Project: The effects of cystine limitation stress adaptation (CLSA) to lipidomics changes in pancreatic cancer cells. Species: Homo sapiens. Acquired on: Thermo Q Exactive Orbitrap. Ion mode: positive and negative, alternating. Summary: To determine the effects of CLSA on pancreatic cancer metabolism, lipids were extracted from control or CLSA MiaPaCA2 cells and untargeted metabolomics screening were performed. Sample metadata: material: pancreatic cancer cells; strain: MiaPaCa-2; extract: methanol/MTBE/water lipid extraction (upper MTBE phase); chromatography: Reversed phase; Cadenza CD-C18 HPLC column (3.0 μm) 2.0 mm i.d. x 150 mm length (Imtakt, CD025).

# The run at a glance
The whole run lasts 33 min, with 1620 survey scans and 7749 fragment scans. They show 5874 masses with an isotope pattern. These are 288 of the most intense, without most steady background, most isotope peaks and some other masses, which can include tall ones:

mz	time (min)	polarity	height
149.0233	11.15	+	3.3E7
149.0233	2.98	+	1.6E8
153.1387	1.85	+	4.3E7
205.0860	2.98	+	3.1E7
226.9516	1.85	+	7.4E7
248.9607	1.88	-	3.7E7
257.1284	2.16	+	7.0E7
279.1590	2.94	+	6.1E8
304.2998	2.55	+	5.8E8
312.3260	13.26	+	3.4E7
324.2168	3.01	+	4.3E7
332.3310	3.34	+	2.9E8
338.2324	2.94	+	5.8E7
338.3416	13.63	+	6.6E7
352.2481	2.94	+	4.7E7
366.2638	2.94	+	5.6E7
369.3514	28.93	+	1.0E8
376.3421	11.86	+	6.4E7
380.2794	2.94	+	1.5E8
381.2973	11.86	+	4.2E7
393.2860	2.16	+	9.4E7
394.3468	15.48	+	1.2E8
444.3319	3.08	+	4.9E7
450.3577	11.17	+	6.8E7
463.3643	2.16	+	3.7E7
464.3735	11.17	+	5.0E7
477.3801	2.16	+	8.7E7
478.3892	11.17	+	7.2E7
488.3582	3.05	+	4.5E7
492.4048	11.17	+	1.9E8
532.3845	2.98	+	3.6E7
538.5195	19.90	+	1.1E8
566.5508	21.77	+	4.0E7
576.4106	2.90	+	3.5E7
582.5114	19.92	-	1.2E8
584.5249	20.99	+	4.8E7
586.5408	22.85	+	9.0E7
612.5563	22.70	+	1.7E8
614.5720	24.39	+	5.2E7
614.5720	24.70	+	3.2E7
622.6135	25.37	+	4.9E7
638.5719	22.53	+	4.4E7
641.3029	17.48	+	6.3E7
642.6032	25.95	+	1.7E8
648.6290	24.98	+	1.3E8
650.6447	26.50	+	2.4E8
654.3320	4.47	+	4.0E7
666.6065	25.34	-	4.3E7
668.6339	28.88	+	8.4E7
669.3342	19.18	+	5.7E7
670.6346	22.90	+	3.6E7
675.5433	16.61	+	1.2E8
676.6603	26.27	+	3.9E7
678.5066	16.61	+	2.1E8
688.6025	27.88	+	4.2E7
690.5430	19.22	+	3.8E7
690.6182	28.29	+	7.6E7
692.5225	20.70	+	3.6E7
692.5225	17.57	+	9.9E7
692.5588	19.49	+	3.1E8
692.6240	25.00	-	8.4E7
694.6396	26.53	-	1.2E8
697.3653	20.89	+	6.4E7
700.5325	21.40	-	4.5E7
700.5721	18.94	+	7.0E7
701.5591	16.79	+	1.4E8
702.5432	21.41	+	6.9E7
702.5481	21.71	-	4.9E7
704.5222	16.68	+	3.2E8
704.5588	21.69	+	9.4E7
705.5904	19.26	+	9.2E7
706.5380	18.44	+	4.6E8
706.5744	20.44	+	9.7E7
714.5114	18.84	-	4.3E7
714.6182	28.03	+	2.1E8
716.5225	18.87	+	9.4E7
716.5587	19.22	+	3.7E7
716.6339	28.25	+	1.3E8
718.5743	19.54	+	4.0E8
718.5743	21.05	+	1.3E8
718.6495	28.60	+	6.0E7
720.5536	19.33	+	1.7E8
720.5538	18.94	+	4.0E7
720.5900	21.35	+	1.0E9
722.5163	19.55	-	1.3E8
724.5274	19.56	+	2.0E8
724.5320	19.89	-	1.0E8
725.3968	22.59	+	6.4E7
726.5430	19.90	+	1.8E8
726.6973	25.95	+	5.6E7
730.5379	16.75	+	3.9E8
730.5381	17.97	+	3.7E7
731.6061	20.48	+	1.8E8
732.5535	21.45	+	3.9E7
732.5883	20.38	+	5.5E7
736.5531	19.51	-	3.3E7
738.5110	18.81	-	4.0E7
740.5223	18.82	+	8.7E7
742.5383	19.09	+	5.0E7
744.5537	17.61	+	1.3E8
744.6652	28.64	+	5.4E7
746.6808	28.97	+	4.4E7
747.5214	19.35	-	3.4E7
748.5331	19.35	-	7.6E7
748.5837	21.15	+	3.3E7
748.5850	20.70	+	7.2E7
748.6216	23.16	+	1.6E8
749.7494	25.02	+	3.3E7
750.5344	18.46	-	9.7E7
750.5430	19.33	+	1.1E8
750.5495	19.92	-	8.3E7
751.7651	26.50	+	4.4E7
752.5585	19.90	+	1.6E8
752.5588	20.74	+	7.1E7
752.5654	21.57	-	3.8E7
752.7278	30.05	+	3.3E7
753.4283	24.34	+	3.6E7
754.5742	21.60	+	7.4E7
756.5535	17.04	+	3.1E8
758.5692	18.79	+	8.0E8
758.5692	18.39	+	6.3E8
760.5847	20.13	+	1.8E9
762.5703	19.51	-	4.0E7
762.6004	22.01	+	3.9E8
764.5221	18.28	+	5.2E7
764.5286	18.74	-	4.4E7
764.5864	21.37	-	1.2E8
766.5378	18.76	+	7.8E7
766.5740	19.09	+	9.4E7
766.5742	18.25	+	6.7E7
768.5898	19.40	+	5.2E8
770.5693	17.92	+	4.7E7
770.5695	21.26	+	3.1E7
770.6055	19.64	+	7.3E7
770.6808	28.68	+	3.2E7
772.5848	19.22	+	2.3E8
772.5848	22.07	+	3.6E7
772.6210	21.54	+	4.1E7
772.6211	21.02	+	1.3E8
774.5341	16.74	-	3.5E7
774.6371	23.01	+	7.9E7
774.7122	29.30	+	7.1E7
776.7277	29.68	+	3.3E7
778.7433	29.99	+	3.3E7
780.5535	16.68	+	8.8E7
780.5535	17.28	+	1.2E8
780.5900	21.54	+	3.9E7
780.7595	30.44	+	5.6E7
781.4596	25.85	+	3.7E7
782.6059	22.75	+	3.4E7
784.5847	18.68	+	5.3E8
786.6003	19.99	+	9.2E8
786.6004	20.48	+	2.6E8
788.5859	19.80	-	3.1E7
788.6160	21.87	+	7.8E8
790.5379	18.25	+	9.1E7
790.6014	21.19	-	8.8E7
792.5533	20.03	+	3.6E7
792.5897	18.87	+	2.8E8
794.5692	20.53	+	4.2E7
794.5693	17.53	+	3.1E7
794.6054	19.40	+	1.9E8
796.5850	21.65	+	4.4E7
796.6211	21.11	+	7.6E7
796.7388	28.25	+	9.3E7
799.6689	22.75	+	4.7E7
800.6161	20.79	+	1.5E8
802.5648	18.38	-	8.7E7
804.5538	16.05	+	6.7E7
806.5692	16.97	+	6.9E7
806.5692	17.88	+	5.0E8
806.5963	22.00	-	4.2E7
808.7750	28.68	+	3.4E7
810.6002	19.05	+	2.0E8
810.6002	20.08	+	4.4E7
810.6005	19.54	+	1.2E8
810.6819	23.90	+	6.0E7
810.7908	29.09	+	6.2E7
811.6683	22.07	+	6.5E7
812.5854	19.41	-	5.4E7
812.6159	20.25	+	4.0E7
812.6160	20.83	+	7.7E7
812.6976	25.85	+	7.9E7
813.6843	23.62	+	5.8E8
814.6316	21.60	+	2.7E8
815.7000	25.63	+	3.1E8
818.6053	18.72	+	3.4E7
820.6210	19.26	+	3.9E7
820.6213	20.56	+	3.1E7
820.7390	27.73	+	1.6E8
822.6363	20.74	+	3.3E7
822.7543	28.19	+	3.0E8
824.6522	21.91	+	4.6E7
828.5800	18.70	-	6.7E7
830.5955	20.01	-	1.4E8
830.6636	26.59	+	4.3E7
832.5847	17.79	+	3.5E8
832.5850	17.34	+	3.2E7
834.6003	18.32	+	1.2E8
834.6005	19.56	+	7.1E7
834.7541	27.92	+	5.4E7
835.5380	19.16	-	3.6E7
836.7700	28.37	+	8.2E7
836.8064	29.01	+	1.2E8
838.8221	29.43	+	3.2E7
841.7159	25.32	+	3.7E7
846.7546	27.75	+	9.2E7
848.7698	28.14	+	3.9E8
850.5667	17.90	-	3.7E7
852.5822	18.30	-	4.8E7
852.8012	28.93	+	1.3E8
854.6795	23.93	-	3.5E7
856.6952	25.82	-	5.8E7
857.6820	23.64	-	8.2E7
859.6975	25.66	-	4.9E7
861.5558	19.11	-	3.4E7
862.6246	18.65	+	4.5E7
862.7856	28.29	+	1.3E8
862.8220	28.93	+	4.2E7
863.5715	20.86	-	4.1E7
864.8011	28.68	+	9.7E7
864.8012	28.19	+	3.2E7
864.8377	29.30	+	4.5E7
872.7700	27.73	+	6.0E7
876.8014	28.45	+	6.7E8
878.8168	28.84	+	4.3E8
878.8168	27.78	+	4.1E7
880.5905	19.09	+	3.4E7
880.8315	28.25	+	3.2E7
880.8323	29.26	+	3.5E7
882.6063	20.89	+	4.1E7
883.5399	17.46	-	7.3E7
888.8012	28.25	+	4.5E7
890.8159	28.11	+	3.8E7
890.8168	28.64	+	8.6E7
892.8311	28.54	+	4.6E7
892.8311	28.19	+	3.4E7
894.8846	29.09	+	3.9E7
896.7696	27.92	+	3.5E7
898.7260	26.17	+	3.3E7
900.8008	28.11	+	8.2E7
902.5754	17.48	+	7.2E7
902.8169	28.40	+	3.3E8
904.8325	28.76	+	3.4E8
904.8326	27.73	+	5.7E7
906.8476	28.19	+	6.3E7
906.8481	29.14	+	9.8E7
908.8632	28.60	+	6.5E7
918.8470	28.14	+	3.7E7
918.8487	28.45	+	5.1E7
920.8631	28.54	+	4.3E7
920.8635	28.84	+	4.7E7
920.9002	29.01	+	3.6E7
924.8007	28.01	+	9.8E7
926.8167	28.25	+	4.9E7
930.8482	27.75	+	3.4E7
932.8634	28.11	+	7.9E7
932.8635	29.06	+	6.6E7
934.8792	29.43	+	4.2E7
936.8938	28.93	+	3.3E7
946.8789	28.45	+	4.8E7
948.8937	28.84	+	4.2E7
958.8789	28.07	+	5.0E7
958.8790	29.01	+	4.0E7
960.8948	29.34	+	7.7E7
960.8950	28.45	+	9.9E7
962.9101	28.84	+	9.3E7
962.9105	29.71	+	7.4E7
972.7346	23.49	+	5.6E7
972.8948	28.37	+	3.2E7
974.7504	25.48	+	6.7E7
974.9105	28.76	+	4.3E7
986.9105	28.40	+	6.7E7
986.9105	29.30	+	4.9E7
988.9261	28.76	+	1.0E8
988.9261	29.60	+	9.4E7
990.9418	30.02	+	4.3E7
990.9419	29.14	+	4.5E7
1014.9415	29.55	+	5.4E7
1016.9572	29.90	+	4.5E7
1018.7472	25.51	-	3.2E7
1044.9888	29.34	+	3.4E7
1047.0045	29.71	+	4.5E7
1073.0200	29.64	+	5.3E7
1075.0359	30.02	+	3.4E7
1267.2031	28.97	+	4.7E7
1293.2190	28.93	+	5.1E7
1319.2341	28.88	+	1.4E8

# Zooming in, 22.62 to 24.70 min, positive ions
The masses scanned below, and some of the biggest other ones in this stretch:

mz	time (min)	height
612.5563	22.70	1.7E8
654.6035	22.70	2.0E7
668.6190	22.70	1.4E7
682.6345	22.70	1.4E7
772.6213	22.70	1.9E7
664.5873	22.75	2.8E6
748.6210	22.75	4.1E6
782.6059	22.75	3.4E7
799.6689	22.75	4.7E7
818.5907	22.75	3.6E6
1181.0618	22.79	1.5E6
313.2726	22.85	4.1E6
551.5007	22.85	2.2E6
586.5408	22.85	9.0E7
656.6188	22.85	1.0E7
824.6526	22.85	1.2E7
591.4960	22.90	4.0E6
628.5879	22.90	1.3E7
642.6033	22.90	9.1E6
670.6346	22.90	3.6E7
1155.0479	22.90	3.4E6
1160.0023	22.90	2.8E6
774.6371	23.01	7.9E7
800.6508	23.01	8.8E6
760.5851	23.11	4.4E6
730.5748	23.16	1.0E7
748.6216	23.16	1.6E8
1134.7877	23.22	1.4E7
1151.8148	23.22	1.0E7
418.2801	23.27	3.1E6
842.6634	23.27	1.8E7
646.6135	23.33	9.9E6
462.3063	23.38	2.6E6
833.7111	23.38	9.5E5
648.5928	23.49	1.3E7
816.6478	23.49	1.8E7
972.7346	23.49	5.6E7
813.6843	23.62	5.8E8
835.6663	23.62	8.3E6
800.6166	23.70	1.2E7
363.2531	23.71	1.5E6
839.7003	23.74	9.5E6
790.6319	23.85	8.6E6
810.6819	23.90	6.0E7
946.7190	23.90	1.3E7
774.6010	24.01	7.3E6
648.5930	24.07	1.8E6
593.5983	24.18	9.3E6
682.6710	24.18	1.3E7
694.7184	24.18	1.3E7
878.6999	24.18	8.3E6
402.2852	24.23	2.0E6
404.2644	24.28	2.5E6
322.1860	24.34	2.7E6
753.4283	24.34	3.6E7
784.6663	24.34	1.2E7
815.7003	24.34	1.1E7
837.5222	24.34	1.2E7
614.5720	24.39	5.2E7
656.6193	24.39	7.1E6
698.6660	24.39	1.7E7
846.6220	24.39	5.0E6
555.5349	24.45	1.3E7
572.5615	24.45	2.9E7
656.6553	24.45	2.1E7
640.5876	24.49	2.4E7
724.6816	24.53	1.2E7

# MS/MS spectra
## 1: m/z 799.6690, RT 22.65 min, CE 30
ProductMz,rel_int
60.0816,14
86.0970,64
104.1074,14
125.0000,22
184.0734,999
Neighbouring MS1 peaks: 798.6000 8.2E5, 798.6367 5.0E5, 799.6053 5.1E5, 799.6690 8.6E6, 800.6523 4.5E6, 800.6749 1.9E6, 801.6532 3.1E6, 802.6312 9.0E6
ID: sphingomyelin; SM 41:2;O2; C46H91N2O6P; [M+H]+. Sum composition; the individual chains are not resolved.
Fragment ions:
- 86.0970 C5H12N+
- 184.0734 C5H15NO4P+

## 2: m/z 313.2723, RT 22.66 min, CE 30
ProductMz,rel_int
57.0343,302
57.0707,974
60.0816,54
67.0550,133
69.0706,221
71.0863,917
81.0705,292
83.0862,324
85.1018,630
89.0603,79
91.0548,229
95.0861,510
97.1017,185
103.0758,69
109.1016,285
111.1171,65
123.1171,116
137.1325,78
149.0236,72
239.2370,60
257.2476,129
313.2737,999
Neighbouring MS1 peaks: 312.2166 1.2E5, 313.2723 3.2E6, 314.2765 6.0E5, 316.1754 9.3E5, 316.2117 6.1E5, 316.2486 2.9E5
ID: The ion is C19H37O3+. May be an in-source fragment. Confidence 1.00.
Fragment ions:
- 57.0343 C3H5O+
- 57.0707 C4H9+
- 67.0550 C5H7+
- 69.0706 C5H9+
- 71.0863 C5H11+
- 81.0705 C6H9+
- 83.0862 C6H11+
- 85.1018 C6H13+
- 91.0548 C7H7+
- 95.0861 C7H11+
- 97.1017 C7H13+
- 103.0758 C5H11O2+
- 109.1016 C8H13+
- 111.1171 C8H15+
- 123.1171 C9H15+ loss of C10H22O3
- 137.1325 C10H17+ loss of C9H20O3
- 239.2370 C16H31O+ loss of C3H6O2
- 257.2476 C16H33O2+ loss of C3H4O
- 313.2737 C19H37O3+ (precursor)

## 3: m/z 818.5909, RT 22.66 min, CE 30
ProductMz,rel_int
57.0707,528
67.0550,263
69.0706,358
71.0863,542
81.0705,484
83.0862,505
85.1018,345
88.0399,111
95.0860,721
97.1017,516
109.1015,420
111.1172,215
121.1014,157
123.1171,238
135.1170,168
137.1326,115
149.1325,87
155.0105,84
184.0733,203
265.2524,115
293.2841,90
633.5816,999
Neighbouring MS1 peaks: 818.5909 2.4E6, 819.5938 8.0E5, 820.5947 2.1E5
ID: [M+H]+ of PS 38:1, C44H84NO10P (rule-based lipid annotation). Only the total of carbons and double bonds is known.
Fragment ions:
- 57.0707 C4H9+
- 67.0550 C5H7+
- 69.0706 C5H9+
- 71.0863 C5H11+
- 81.0705 C6H9+
- 83.0862 C6H11+
- 85.1018 C6H13+
- 88.0399 C3H6NO2+
- 95.0860 C7H11+
- 97.1017 C7H13+
- 109.1015 C8H13+
- 111.1172 C8H15+
- 121.1014 C9H13+
- 123.1171 C9H15+
- 135.1170 C10H15+
- 137.1326 C10H17+
- 149.1325 C11H17+
- 155.0105 C3H8O5P+
- 265.2524 C18H33O+
- 293.2841 C20H37O+
- 633.5816 C41H77O4+ loss of C3H8NO6P

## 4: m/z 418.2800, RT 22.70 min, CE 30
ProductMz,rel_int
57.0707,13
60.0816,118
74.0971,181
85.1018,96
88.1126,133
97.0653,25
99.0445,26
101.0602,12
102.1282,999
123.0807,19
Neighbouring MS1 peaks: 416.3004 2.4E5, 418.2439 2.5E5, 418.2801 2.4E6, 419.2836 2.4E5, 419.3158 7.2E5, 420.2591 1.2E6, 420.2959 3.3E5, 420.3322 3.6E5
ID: Tentative formulas, best first: C21H40NO7+ 0.88. If C21H40NO7+: peaks explained: 102.1282 C6H16N+, 88.1126 C5H14N+, 85.1018 C6H13+, 74.0971 C4H12N+, 60.0816 C3H10N+. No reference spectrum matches.

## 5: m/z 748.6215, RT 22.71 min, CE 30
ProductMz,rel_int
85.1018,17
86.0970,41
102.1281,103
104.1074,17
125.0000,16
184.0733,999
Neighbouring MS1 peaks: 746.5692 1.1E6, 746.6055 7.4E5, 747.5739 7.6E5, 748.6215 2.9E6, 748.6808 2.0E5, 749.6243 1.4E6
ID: ether phosphatidylcholine; PC O-34:0; C42H86NO7P; [M+H]+. Only the total of carbons and double bonds is known.
Fragment ions:
- 86.0970 C5H12N+
- 102.1281 C6H16N+
- 184.0733 C5H15NO4P+

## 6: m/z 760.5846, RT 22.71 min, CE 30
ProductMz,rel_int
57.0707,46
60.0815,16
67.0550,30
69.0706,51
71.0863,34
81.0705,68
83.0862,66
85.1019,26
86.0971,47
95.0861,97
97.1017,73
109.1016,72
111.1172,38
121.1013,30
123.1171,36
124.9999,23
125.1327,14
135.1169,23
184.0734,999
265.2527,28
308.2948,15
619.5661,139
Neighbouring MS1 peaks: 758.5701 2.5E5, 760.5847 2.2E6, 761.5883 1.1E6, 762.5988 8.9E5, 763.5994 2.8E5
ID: The ion is C42H83NO8P+. Confidence 0.99.
Fragment ions:
- 57.0707 C4H9+
- 69.0706 C5H9+
- 81.0705 C6H9+
- 83.0862 C6H11+
- 86.0971 C5H12N+
- 95.0861 C7H11+
- 97.1017 C7H13+
- 109.1016 C8H13+
- 184.0734 C5H15NO4P+
- 619.5661 C40H75O4+ loss of C2H8NO4P

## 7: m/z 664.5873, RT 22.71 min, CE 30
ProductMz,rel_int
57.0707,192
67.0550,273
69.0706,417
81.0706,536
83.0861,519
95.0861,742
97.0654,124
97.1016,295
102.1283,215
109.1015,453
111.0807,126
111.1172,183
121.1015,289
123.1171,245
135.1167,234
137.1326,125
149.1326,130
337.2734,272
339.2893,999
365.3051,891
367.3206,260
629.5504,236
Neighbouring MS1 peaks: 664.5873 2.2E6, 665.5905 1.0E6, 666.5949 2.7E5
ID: The ion is C41H78NO5+. Confidence 0.97.
Fragment ions:
- 57.0707 C4H9+
- 67.0550 C5H7+
- 69.0706 C5H9+
- 81.0706 C6H9+
- 83.0861 C6H11+
- 95.0861 C7H11+
- 97.0654 C6H9O+
- 97.1016 C7H13+
- 109.1015 C8H13+
- 111.0807 C7H11O+
- 111.1172 C8H15+
- 121.1015 C9H13+
- 123.1171 C9H15+
- 135.1167 C10H15+
- 137.1326 C10H17+
- 149.1326 C11H17+
- 337.2734 C21H37O3+
- 339.2893 C21H39O3+
- 365.3051 C23H41O3+
- 367.3206 C23H43O3+
- 629.5504 C41H73O4+ loss of H2O + NH3

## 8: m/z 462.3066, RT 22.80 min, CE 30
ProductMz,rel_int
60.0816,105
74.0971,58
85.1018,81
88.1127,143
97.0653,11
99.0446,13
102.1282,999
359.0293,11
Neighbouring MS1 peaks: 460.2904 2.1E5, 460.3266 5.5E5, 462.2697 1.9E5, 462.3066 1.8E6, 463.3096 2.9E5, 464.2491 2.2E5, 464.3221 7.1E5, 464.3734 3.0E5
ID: Fragments with one fitting formula: 102.1282 C6H16N+, 88.1127 C5H14N+, 85.1018 C6H13+, 74.0971 C4H12N+. Tentative formulas, best first: C23H44NO8+ 0.86. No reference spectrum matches.

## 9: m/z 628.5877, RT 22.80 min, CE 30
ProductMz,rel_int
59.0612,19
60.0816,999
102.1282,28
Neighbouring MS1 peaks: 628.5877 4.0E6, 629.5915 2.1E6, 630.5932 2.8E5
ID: Tentative composition C38H78NO5+. Confidence 0.77.
Fragment ions:
- 60.0816 C3H10N+

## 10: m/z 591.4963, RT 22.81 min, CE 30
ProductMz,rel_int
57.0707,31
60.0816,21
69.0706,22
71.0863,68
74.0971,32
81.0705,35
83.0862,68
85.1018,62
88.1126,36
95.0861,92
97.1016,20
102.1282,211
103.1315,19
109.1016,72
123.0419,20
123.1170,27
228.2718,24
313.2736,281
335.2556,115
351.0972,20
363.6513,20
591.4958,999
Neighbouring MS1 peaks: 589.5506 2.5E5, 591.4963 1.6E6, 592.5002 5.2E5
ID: C35H68NaO5+; most likely C35H68O5 as [M+Na]+. No structure assigned. Confidence 0.95.
Fragment ions:
- 57.0707 C4H9+
- 69.0706 C5H9+
- 71.0863 C5H11+
- 81.0705 C6H9+
- 83.0862 C6H11+
- 85.1018 C6H13+
- 95.0861 C7H11+
- 97.1016 C7H13+
- 109.1016 C8H13+
- 123.0419 C5H8NaO2+
- 123.1170 C9H15+
- 313.2736 C19H37O3+
- 335.2556 C19H36NaO3+
- 591.4958 C35H68NaO5+ (precursor)

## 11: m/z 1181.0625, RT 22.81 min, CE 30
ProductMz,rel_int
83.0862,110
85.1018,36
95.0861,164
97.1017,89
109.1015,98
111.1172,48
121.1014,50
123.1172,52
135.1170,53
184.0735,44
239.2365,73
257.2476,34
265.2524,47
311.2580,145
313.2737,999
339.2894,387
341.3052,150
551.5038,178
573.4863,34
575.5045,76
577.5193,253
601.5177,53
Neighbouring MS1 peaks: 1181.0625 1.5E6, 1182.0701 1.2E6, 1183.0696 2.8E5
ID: Fragments with one fitting formula: 135.1170 C10H15+, 123.1172 C9H15+, 109.1015 C8H13+, 97.1017 C7H13+, 95.0861 C7H11+, 83.0862 C6H11+. Formula: undetermined. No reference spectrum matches.

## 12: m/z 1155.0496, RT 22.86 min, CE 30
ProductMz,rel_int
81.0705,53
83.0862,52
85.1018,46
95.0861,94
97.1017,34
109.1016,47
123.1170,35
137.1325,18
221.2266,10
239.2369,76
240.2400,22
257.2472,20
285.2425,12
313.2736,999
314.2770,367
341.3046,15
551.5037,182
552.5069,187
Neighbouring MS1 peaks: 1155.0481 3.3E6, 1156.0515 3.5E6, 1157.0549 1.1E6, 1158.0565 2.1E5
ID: Comes out with scan 10, and together they fit one molecule, C35H68O5, as [M+Na]+ there and [2M+NH4]+ here. The ion is then C70H140NO10+.
Fragment ions:
- 81.0705 C6H9+
- 83.0862 C6H11+
- 85.1018 C6H13+
- 95.0861 C7H11+
- 109.1016 C8H13+
- 239.2369 C16H31O+
- 313.2736 C19H37O3+

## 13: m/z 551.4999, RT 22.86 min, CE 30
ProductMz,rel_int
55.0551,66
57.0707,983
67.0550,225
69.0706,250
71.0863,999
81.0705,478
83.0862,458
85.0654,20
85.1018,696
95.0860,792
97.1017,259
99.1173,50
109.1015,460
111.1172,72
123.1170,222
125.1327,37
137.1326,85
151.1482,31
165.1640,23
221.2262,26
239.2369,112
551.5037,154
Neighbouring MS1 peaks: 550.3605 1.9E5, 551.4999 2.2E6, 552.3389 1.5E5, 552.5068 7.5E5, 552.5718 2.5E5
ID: Tentative composition C35H67O4+.
Fragment ions:
- 55.0551 C4H7+
- 57.0707 C4H9+
- 67.0550 C5H7+
- 69.0706 C5H9+
- 71.0863 C5H11+
- 81.0705 C6H9+
- 83.0862 C6H11+
- 85.1018 C6H13+
- 95.0860 C7H11+
- 97.1017 C7H13+
- 99.1173 C7H15+
- 109.1015 C8H13+
- 111.1172 C8H15+
- 123.1170 C9H15+
- 137.1326 C10H17+
- 239.2369 C16H31O+
- 551.5037 C35H67O4+ (precursor)

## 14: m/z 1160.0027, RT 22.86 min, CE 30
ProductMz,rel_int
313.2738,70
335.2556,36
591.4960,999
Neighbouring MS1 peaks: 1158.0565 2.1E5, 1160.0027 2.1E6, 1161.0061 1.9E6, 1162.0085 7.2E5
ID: Comes out with scan 10, and together they fit one molecule, C35H68O5, as [M+Na]+ there and [2M+Na]+ here. So this ion is probably C70H136NaO10+.

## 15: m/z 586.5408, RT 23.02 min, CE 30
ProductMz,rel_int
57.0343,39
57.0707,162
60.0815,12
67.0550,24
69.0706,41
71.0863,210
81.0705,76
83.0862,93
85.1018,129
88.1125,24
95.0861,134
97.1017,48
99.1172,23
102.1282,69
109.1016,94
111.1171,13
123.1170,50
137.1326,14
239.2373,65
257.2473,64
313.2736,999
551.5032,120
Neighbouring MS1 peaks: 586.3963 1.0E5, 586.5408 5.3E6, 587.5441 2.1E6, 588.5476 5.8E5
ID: This mass peaks at the same time as that of scan 10, and the two masses fit one molecule, C35H68O5, as [M+Na]+ there and [M+NH4]+ here. [M+NH4]+ of DG 16:0_16:0, C35H68O5 (rule-based lipid annotation).
Fragment ions:
- 57.0707 C4H9+
- 69.0706 C5H9+
- 71.0863 C5H11+
- 81.0705 C6H9+
- 83.0862 C6H11+
- 85.1018 C6H13+
- 95.0861 C7H11+
- 97.1017 C7H13+
- 102.1282 C6H16N+
- 109.1016 C8H13+
- 123.1170 C9H15+
- 239.2373 C16H31O+
- 257.2473 C16H33O2+
- 313.2736 C19H37O3+
- 551.5032 C35H67O4+ loss of H2O + NH3

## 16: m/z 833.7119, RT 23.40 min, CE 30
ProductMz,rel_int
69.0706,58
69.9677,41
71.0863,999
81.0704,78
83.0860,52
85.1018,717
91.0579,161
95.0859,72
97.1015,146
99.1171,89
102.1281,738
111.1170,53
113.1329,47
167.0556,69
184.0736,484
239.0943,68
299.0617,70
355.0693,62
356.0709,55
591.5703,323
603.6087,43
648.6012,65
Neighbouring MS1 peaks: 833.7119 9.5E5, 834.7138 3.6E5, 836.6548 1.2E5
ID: Fragments with one fitting formula: 111.1170 C8H15+, 102.1281 C6H16N+, 99.1171 C7H15+, 97.1015 C7H13+, 95.0859 C7H11+, 85.1018 C6H13+, 83.0860 C6H11+, 81.0704 C6H9+, 71.0863 C5H11+, 69.0706 C5H9+. Formula: undetermined. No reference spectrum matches.

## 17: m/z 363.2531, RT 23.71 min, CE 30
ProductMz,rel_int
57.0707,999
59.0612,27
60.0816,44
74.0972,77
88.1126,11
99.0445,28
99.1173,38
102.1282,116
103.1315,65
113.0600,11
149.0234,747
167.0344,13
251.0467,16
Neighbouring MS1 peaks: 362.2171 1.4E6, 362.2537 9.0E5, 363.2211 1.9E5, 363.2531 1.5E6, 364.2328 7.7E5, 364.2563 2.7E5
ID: Tentative composition C22H35O4+. This spectrum alone may not be enough to confirm it. Confidence 0.73.
Fragment ions:
- 57.0707 C4H9+
- 149.0234 C8H5O3+
Candidates for C22H34O4 [M+H]+, with the chance of each:
- Diisoheptyl phthalate, CC(C)CCCCOC(=O)c1ccccc1C(=O)OCCCCC(C)C 0.18
- Diheptyl phthalate, CCCCCCCOC(=O)c1ccccc1C(=O)OCCCCCCC 0.10
- other 0.72

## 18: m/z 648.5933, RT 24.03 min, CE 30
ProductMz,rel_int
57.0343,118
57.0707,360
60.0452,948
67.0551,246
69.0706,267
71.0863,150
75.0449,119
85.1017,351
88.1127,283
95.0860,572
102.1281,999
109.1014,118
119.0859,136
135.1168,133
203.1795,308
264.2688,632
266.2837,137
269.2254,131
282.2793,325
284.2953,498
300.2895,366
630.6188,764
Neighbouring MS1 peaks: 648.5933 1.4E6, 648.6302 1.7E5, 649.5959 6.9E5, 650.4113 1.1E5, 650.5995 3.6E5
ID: Fragments with one fitting formula: 135.1168 C10H15+, 119.0859 C9H11+, 109.1014 C8H13+, 102.1281 C6H16N+, 95.0860 C7H11+, 88.1127 C5H14N+, 85.1017 C6H13+, 71.0863 C5H11+, 69.0706 C5H9+, 57.0343 C3H5O+. Formula: undetermined. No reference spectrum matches.

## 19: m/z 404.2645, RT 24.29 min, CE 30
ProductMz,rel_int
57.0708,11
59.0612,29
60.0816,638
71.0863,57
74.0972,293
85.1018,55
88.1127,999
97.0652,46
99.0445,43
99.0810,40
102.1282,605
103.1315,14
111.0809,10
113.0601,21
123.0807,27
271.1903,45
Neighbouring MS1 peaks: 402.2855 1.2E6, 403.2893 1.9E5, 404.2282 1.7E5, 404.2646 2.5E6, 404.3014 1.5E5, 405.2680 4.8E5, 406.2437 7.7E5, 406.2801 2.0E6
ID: Fragments with one fitting formula: 102.1282 C6H16N+, 88.1127 C5H14N+, 85.1018 C6H13+, 74.0972 C4H12N+, 71.0863 C5H11+. Formula: undetermined. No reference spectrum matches.

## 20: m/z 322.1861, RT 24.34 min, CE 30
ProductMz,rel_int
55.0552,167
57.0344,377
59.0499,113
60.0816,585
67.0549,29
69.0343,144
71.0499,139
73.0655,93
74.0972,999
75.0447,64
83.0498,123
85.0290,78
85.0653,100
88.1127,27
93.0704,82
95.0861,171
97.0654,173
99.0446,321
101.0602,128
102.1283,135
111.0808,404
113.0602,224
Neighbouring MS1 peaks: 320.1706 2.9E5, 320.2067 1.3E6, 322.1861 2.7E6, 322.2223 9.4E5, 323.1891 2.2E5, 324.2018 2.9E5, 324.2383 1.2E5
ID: Tentative composition C14H28NO7+. Confidence 0.76.
Fragment ions:
- 55.0552 C4H7+
- 57.0344 C3H5O+
- 59.0499 C3H7O+
- 69.0343 C4H5O+
- 71.0499 C4H7O+
- 73.0655 C4H9O+
- 75.0447 C3H7O2+
- 83.0498 C5H7O+
- 85.0290 C4H5O2+
- 85.0653 C5H9O+
- 93.0704 C7H9+
- 95.0861 C7H11+
- 97.0654 C6H9O+
- 99.0446 C5H7O2+
- 101.0602 C5H9O2+
- 111.0808 C7H11O+
- 113.0602 C6H9O2+

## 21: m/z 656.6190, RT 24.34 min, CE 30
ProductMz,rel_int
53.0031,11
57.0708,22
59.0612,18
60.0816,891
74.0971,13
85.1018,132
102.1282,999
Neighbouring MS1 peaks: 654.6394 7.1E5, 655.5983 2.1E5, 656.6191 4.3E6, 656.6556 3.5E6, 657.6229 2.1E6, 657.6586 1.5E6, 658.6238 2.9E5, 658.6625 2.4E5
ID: Fragments with one fitting formula: 102.1282 C6H16N+, 85.1018 C6H13+. Formula: undetermined. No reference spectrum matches.

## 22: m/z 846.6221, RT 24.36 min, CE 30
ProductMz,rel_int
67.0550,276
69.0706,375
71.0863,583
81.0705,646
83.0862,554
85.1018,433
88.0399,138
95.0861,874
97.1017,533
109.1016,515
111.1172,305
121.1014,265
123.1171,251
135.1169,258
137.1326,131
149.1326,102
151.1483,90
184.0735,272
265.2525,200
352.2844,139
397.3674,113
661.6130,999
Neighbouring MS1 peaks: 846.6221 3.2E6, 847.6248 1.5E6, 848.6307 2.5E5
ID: Fragments are those of a phosphatidylserine. Mass fits PS 40:1, C46H88NO10P, as [M+H]+. Sum composition; the individual chains are not resolved.
Fragment ions:
- 67.0550 C5H7+
- 69.0706 C5H9+
- 71.0863 C5H11+
- 81.0705 C6H9+
- 83.0862 C6H11+
- 85.1018 C6H13+
- 88.0399 C3H6NO2+
- 95.0861 C7H11+
- 97.1017 C7H13+
- 109.1016 C8H13+
- 111.1172 C8H15+
- 121.1014 C9H13+
- 123.1171 C9H15+
- 135.1169 C10H15+
- 137.1326 C10H17+
- 149.1326 C11H17+
- 151.1483 C11H19+
- 265.2525 C18H33O+
- 352.2844 C21H38NO3+
- 397.3674 C25H49O3+
- 661.6130 C43H81O4+ loss of C3H8NO6P

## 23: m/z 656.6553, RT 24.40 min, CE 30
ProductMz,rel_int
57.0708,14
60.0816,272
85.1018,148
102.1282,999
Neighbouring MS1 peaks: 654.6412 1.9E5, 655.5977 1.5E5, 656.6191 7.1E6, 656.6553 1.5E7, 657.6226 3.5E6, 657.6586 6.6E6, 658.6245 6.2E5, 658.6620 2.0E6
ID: Tentative composition C41H86NO4+. Confidence 0.81. Class: Glycerolipids.
Fragment ions:
- 85.1018 C6H13+

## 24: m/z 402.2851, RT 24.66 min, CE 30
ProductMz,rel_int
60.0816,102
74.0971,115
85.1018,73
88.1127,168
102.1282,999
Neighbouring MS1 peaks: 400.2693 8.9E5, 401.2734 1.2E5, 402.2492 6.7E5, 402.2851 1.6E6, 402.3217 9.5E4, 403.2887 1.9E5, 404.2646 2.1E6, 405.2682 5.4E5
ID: Tentative composition C21H40NO6+. Confidence 0.72.
Fragment ions:
- 60.0816 C3H10N+
- 74.0971 C4H12N+
- 85.1018 C6H13+
- 88.1127 C5H14N+
- 102.1282 C6H16N+

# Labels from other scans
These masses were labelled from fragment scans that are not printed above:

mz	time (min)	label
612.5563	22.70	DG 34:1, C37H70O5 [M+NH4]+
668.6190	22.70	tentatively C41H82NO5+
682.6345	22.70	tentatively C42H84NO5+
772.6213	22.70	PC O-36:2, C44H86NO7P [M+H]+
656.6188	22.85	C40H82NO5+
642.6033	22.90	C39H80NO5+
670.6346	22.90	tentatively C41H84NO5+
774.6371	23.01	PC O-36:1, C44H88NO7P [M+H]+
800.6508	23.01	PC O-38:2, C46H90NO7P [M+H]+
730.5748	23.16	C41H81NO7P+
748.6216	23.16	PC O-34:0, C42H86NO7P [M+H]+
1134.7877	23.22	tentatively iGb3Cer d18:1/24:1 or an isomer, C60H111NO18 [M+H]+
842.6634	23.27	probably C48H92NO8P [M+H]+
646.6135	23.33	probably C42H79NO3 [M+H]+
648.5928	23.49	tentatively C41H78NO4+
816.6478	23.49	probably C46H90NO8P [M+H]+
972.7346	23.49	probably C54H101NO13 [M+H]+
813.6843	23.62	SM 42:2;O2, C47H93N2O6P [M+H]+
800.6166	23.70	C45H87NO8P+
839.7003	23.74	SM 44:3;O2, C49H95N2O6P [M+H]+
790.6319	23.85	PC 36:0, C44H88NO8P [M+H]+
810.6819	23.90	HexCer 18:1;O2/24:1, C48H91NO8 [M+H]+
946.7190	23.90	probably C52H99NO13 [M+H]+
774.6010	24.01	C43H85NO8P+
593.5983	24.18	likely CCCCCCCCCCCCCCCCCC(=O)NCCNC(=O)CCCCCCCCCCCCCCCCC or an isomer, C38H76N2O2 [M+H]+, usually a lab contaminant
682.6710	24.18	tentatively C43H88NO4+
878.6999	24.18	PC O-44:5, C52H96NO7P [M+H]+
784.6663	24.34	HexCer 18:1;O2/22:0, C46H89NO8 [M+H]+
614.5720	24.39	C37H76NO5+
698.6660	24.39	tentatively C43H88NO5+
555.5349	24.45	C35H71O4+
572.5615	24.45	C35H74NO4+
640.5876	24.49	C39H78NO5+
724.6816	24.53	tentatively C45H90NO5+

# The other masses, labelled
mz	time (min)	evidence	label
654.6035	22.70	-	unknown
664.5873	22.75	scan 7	C41H78NO5+
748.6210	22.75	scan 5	PC O-34:0, C42H86NO7P [M+H]+
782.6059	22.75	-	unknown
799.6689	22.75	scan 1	SM 41:2;O2, C46H91N2O6P [M+H]+
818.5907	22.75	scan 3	PS 38:1, C44H84NO10P [M+H]+
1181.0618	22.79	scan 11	unknown
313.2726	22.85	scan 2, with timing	C19H37O3+, probably an in-source fragment of the molecule that gives 586.5408 (DG 16:0_16:0)
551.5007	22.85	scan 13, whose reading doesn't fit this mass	unknown
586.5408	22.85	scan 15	DG 16:0_16:0, C35H68O5 [M+NH4]+
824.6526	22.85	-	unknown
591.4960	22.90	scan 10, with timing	probably [M+Na]+ of the molecule that gives 586.5408 (DG 16:0_16:0)
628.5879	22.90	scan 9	tentatively C38H78NO5+
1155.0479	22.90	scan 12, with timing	probably [2M+NH4]+ of the molecule that gives 586.5408 (DG 16:0_16:0)
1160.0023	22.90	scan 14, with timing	probably [2M+Na]+ of the molecule that gives 586.5408 (DG 16:0_16:0)
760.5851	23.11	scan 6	C42H83NO8P+
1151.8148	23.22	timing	probably [M+NH4]+ of the molecule that gives 1134.7877 (tentatively iGb3Cer d18:1/24:1 or an isomer)
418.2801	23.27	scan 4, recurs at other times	unknown (perhaps background, or a peak's tail)
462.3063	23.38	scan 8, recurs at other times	unknown (perhaps background, or a peak's tail)
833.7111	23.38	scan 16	unknown
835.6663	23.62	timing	probably [M+Na]+ of the molecule that gives 813.6843 (SM 42:2;O2)
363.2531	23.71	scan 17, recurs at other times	tentatively C22H35O4+ (perhaps background, or a peak's tail)
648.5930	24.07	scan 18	unknown
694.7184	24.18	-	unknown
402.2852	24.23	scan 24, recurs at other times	tentatively C21H40NO6+ (perhaps background, or a peak's tail)
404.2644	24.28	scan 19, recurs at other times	unknown (perhaps background, or a peak's tail)
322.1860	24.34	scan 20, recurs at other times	tentatively C14H28NO7+ (perhaps background, or a peak's tail)
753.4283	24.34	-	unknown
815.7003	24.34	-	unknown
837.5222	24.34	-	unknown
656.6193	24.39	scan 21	unknown
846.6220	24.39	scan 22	PS 40:1, C46H88NO10P [M+H]+
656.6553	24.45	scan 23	tentatively C41H86NO4+

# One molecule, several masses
- At 22.85 min, 5 masses probably come from one molecule, DG 16:0_16:0 (C35H68O5): 586.5408 [M+NH4]+, 591.4960 [M+Na]+, 1160.0023 [2M+Na]+, 1155.0479 [2M+NH4]+ and 313.2726 fragment.
- At 23.22 min, 2 masses probably come from one molecule, tentatively iGb3Cer d18:1/24:1 or an isomer (C60H111NO18): 1134.7877 [M+H]+ and 1151.8148 [M+NH4]+.
- At 23.62 min, 2 masses probably come from one molecule, SM 42:2;O2 (C47H93N2O6P): 813.6843 [M+H]+ and 835.6663 [M+Na]+.